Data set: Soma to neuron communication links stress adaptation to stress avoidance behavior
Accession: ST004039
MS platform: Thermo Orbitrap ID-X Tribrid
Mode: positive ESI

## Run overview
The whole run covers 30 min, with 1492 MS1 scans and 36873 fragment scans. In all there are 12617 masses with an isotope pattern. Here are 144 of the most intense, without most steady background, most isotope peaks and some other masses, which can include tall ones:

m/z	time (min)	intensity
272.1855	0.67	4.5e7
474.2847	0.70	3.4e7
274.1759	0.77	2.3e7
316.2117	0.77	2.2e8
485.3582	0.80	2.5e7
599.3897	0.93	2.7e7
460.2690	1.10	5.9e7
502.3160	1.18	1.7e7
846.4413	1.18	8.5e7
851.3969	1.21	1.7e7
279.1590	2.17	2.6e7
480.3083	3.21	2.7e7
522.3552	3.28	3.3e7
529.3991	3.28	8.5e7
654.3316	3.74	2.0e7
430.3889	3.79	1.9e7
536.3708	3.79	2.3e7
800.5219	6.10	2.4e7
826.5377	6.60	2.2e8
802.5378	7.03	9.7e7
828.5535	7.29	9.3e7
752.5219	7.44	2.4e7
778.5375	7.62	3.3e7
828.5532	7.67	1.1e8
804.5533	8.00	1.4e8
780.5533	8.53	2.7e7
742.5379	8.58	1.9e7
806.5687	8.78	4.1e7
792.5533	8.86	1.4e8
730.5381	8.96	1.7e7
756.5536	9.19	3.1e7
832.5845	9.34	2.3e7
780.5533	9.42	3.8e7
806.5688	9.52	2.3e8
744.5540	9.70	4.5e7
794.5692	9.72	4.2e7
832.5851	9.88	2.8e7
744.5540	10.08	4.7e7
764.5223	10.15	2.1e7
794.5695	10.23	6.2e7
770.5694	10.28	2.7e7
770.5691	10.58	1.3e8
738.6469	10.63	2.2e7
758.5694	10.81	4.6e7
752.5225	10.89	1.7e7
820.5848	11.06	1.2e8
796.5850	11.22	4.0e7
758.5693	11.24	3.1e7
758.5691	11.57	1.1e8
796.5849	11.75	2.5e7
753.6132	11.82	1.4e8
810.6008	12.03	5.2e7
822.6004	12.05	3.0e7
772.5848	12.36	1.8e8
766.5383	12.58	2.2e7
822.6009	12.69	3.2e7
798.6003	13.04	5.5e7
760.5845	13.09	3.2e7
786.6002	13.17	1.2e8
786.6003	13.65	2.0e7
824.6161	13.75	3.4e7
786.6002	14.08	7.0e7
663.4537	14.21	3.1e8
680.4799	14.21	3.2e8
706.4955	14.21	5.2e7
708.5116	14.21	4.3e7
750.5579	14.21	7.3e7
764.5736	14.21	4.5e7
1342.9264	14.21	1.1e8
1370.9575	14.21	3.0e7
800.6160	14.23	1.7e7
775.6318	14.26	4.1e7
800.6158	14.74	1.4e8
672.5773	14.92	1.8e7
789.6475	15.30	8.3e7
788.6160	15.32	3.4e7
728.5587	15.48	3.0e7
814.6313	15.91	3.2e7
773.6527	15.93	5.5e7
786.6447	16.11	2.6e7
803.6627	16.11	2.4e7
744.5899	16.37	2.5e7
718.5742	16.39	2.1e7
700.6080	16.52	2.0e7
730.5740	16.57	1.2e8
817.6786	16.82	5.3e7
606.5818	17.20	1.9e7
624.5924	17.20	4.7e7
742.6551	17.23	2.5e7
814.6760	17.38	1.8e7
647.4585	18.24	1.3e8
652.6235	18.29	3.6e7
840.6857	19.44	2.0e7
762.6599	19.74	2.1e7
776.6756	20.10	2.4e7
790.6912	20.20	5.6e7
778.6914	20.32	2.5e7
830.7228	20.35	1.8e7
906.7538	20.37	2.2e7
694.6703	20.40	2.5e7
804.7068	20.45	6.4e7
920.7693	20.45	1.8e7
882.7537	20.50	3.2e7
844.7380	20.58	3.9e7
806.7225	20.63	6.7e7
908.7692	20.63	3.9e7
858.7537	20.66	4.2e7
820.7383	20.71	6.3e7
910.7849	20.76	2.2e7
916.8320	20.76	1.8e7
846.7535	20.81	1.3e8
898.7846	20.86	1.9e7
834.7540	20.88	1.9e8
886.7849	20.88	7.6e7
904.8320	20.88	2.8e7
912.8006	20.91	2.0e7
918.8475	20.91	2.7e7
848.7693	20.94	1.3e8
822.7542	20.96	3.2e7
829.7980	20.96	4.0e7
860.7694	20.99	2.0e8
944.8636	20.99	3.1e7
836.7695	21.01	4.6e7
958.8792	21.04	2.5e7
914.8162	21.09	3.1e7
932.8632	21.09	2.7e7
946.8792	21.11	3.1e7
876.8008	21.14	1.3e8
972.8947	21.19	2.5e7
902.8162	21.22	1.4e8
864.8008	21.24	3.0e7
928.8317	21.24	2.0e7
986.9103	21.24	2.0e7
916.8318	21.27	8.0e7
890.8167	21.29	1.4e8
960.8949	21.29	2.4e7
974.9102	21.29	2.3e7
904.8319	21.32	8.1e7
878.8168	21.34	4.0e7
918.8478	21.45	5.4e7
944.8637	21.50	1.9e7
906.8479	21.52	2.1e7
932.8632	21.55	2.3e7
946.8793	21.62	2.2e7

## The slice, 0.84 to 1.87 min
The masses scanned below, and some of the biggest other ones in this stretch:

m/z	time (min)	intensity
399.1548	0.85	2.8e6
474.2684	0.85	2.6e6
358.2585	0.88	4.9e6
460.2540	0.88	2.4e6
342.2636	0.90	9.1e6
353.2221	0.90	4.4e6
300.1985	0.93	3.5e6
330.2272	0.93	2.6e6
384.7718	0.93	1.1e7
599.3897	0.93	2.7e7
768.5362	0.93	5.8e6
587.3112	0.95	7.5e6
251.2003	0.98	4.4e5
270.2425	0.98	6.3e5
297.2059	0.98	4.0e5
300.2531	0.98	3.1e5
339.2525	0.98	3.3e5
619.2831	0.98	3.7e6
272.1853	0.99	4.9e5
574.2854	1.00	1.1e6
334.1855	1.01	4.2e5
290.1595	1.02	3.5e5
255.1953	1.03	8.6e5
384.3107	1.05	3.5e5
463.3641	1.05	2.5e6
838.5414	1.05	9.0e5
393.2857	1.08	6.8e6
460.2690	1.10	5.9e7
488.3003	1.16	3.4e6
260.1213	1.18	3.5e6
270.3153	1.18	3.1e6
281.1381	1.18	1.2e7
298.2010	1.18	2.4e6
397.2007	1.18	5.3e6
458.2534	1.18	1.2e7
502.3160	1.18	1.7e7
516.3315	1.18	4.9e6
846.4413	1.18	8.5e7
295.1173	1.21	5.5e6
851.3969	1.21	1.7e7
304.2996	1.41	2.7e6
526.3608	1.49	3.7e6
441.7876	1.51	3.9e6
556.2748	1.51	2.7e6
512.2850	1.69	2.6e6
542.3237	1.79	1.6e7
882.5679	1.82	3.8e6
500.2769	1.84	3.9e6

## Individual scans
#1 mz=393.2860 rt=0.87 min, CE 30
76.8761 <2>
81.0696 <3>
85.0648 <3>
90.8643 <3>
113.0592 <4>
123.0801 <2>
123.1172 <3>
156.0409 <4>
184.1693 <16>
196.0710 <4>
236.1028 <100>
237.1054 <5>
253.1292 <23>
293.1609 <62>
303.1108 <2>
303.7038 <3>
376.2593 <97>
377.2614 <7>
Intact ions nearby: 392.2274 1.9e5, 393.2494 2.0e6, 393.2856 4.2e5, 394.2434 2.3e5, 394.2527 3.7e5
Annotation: Tentative composition C21H37N4O3+. The spectrum may be mixed.

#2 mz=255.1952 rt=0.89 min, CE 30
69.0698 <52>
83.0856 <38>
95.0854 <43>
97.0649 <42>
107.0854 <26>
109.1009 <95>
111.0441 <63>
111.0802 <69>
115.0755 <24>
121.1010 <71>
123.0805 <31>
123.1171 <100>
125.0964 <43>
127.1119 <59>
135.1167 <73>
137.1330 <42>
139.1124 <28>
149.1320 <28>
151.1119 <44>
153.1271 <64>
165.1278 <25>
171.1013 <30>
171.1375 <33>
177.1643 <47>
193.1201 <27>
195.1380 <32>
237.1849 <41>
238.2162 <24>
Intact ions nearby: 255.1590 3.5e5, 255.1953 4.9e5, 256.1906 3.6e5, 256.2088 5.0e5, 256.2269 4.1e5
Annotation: C15H27O3+; most likely C15H26O3 as [M+H]+. No structure assigned.
Candidates for C15H26O3 [M+H]+, with the chance of each:
  6-Acetoxydihydrotheaspirane, CC(=O)OC1(C)CCCC(C)(C)C12CCC(C)O2: 10%
  not listed: 90%

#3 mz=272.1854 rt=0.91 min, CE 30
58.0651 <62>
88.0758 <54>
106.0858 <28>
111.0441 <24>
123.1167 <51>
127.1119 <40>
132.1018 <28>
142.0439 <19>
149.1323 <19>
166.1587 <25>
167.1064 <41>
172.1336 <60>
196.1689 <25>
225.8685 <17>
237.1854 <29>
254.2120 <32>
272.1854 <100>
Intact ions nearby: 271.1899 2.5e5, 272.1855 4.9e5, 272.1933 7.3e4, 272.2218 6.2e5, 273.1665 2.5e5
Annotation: The ion is C14H26NO4+.

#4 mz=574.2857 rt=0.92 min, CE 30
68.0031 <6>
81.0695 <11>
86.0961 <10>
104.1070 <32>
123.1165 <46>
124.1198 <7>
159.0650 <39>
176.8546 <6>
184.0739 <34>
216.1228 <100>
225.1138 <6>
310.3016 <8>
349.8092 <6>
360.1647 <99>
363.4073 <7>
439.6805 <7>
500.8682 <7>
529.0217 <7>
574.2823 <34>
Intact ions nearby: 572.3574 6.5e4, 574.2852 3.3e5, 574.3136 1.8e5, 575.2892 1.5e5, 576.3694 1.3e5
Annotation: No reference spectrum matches. No formula scored well. Low-mass fragments fit 159.0650 C7H11O4+, 123.1165 C9H15+, 104.1070 C5H14NO+, 86.0961 C5H12N+, 81.0695 C6H9+. Often a marker: 104.1070 (choline); isomers are possible.

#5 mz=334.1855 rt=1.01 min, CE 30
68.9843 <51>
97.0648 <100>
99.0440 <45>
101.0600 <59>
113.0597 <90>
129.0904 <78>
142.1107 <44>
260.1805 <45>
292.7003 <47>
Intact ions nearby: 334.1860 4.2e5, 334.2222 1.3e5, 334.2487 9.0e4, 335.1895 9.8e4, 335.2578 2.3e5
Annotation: The ion is C15H28NO7+. This scan alone may not settle the call.

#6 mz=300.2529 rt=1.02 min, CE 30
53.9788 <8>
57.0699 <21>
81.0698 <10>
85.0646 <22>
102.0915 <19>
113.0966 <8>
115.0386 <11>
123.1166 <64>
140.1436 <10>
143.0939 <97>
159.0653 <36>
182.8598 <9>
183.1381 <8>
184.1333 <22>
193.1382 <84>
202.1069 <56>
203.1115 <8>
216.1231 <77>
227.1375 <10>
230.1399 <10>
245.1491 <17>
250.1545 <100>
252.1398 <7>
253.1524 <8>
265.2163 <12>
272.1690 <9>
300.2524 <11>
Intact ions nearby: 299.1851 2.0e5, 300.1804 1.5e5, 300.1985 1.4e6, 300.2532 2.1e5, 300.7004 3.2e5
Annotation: Tentative composition C17H34NO3+. This scan alone may not settle the call. Much of the strong signal is not assigned to this ion. The spectrum may be mixed.

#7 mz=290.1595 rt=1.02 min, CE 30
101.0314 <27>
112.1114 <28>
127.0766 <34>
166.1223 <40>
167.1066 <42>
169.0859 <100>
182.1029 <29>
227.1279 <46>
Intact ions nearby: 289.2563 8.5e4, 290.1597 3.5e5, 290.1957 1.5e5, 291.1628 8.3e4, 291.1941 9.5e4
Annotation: The ion is C13H24NO6+. This scan alone may not settle the call.

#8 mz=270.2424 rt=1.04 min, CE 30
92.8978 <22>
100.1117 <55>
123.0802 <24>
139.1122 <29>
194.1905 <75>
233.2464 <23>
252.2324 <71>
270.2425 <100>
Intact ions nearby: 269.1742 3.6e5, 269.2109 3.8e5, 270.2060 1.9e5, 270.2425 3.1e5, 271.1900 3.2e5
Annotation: The ion is C16H32NO2+.

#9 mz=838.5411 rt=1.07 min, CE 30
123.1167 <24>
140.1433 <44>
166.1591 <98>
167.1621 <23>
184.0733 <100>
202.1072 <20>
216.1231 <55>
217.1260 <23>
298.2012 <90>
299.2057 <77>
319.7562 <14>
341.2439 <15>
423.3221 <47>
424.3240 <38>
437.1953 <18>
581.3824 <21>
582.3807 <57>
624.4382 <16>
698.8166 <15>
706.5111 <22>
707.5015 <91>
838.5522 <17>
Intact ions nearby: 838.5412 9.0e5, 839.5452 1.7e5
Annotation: The ion is best explained as C49H77NO8P+.

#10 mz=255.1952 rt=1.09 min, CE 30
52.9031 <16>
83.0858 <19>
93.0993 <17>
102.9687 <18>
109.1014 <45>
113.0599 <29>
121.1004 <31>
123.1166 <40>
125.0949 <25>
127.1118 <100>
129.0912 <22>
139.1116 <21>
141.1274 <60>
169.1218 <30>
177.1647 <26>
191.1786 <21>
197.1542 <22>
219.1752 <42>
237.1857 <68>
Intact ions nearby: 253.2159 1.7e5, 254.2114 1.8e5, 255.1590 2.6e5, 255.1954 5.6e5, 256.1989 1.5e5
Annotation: Fragments: 141.1274 C9H17O+, 127.1118 C8H15O+, 123.1166 C9H15+, 109.1014 C8H13+. The ion is C15H27O3+.

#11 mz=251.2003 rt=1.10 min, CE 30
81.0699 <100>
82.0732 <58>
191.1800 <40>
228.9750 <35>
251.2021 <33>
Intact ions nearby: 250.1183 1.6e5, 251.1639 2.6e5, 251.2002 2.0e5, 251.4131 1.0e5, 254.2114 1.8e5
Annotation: The ion is C16H27O2+.
Candidates for C16H26O2 [M+H]+, with the chance of each:
  CC(=O)OCC1CC=C(CCC=C(C)C)CC1C: 15%
  not listed: 85%

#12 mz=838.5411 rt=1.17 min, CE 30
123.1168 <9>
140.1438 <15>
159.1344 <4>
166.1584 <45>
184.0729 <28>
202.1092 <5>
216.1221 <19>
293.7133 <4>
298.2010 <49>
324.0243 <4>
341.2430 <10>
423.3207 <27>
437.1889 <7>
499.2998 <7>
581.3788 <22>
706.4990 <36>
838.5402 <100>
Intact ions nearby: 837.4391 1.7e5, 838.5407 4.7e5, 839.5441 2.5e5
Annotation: Assigned product ions: 298.2010 C16H28NO4+, 216.1221 C10H18NO4+, 184.0729 C5H15NO4P+, 166.1584 C11H20N+, 140.1438 C9H18N+, 123.1168 C9H15+. Precursor ion composition C49H77NO8P+; no structure assigned.

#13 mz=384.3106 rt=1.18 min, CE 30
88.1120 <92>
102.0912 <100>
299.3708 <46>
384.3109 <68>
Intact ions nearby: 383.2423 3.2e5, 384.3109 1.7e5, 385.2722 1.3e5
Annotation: The ion is C22H42NO4+.

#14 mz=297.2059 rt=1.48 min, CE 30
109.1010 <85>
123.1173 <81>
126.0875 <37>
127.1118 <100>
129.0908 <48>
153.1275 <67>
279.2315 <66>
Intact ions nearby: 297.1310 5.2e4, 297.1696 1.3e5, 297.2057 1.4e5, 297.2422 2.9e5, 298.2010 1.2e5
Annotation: Assigned ions: 127.1118 C8H15O+, 109.1010 C8H13+. Tentative composition C17H29O4+. The spectrum may be mixed.

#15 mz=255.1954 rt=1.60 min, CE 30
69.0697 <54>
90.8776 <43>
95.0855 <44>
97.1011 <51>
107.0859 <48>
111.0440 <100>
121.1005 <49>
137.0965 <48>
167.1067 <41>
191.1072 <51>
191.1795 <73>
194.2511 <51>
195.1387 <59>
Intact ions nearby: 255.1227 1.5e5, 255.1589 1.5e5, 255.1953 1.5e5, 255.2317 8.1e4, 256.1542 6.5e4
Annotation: Fragment formulas: 191.1795 C14H23+, 121.1005 C9H13+, 111.0440 C6H7O2+, 107.0859 C8H11+, 97.1011 C7H13+, 69.0697 C5H9+. C15H27O3+; most likely C15H26O3 as [M+H]+. No structure assigned.

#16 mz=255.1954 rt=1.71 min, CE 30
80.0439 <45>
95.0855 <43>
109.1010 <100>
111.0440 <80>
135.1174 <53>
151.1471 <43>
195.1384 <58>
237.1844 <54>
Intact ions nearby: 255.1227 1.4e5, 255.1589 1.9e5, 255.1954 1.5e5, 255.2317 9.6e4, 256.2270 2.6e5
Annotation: C15H27O3+; most likely C15H26O3 as [M+H]+. No structure assigned.

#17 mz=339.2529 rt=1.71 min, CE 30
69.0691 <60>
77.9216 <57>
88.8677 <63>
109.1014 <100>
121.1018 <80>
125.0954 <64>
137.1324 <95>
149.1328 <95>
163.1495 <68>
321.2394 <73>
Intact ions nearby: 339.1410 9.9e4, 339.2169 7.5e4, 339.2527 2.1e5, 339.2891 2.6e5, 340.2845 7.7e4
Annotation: The ion is C20H35O4+.

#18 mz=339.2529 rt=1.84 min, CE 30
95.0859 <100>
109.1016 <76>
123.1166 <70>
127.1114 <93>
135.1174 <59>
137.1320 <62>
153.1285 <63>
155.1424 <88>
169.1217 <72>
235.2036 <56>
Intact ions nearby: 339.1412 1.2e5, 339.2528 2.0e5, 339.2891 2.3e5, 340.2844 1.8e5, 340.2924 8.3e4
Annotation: The ion is C20H35O4+.
Candidates for C20H34O4 [M+H]+, with the chance of each:
  dec-9-enoyl dec-9-eneperoxoate, C=CCCCCCCCC(=O)OOC(=O)CCCCCCCC=C: 31%
  bis(prop-2-enyl) tetradecanedioate, C=CCOC(=O)CCCCCCCCCCCCC(=O)OCC=C: 5%
  10-[(2Z)-3,7-dimethylocta-2,6-dienoxy]-10-oxodecanoic acid, CC(C)=CCCC(C)=CCOC(=O)CCCCCCCCC(=O)O: 4%
  12-(2-methylprop-2-enoyloxy)dodecyl 2-methylprop-2-enoate, C=C(C)C(=O)OCCCCCCCCCCCCOC(=O)C(=C)C: 3%
  not listed: 57%

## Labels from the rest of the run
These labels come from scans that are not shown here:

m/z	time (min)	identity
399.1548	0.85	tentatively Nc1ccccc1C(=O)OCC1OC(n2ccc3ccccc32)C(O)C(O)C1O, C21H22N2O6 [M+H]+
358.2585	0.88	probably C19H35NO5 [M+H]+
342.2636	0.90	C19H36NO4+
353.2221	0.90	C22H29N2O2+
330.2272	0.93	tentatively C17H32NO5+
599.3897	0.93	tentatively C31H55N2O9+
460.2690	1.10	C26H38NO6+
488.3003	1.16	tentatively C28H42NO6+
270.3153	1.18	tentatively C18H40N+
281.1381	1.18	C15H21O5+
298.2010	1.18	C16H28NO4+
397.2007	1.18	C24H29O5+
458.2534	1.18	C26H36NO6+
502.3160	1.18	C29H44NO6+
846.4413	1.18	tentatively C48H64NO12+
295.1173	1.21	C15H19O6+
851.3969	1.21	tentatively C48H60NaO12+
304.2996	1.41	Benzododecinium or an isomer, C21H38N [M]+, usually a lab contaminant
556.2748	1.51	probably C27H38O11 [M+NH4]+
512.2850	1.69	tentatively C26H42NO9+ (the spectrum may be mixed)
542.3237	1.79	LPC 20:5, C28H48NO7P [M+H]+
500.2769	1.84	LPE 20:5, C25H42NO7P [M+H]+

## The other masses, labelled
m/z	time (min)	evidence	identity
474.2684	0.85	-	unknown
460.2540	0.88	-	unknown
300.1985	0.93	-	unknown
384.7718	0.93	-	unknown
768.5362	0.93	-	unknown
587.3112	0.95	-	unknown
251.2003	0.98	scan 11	C16H27O2+
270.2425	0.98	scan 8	C16H32NO2+
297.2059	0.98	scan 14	tentatively C17H29O4+ (the spectrum may be mixed)
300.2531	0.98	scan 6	tentatively C17H34NO3+ (the spectrum may be mixed)
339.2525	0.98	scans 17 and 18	C20H35O4+
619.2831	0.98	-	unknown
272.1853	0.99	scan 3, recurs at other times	C14H26NO4+ (perhaps background, or a peak's tail)
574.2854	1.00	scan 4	unknown
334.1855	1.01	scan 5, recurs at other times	probably C15H28NO7+ (perhaps background, or a peak's tail)
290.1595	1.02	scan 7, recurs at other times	probably C13H24NO6+ (perhaps background, or a peak's tail)
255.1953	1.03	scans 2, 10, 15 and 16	probably C15H26O3 [M+H]+
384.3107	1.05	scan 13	C22H42NO4+
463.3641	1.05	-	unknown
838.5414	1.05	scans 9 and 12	C49H77NO8P+
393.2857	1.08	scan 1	tentatively C21H37N4O3+ (the spectrum may be mixed)
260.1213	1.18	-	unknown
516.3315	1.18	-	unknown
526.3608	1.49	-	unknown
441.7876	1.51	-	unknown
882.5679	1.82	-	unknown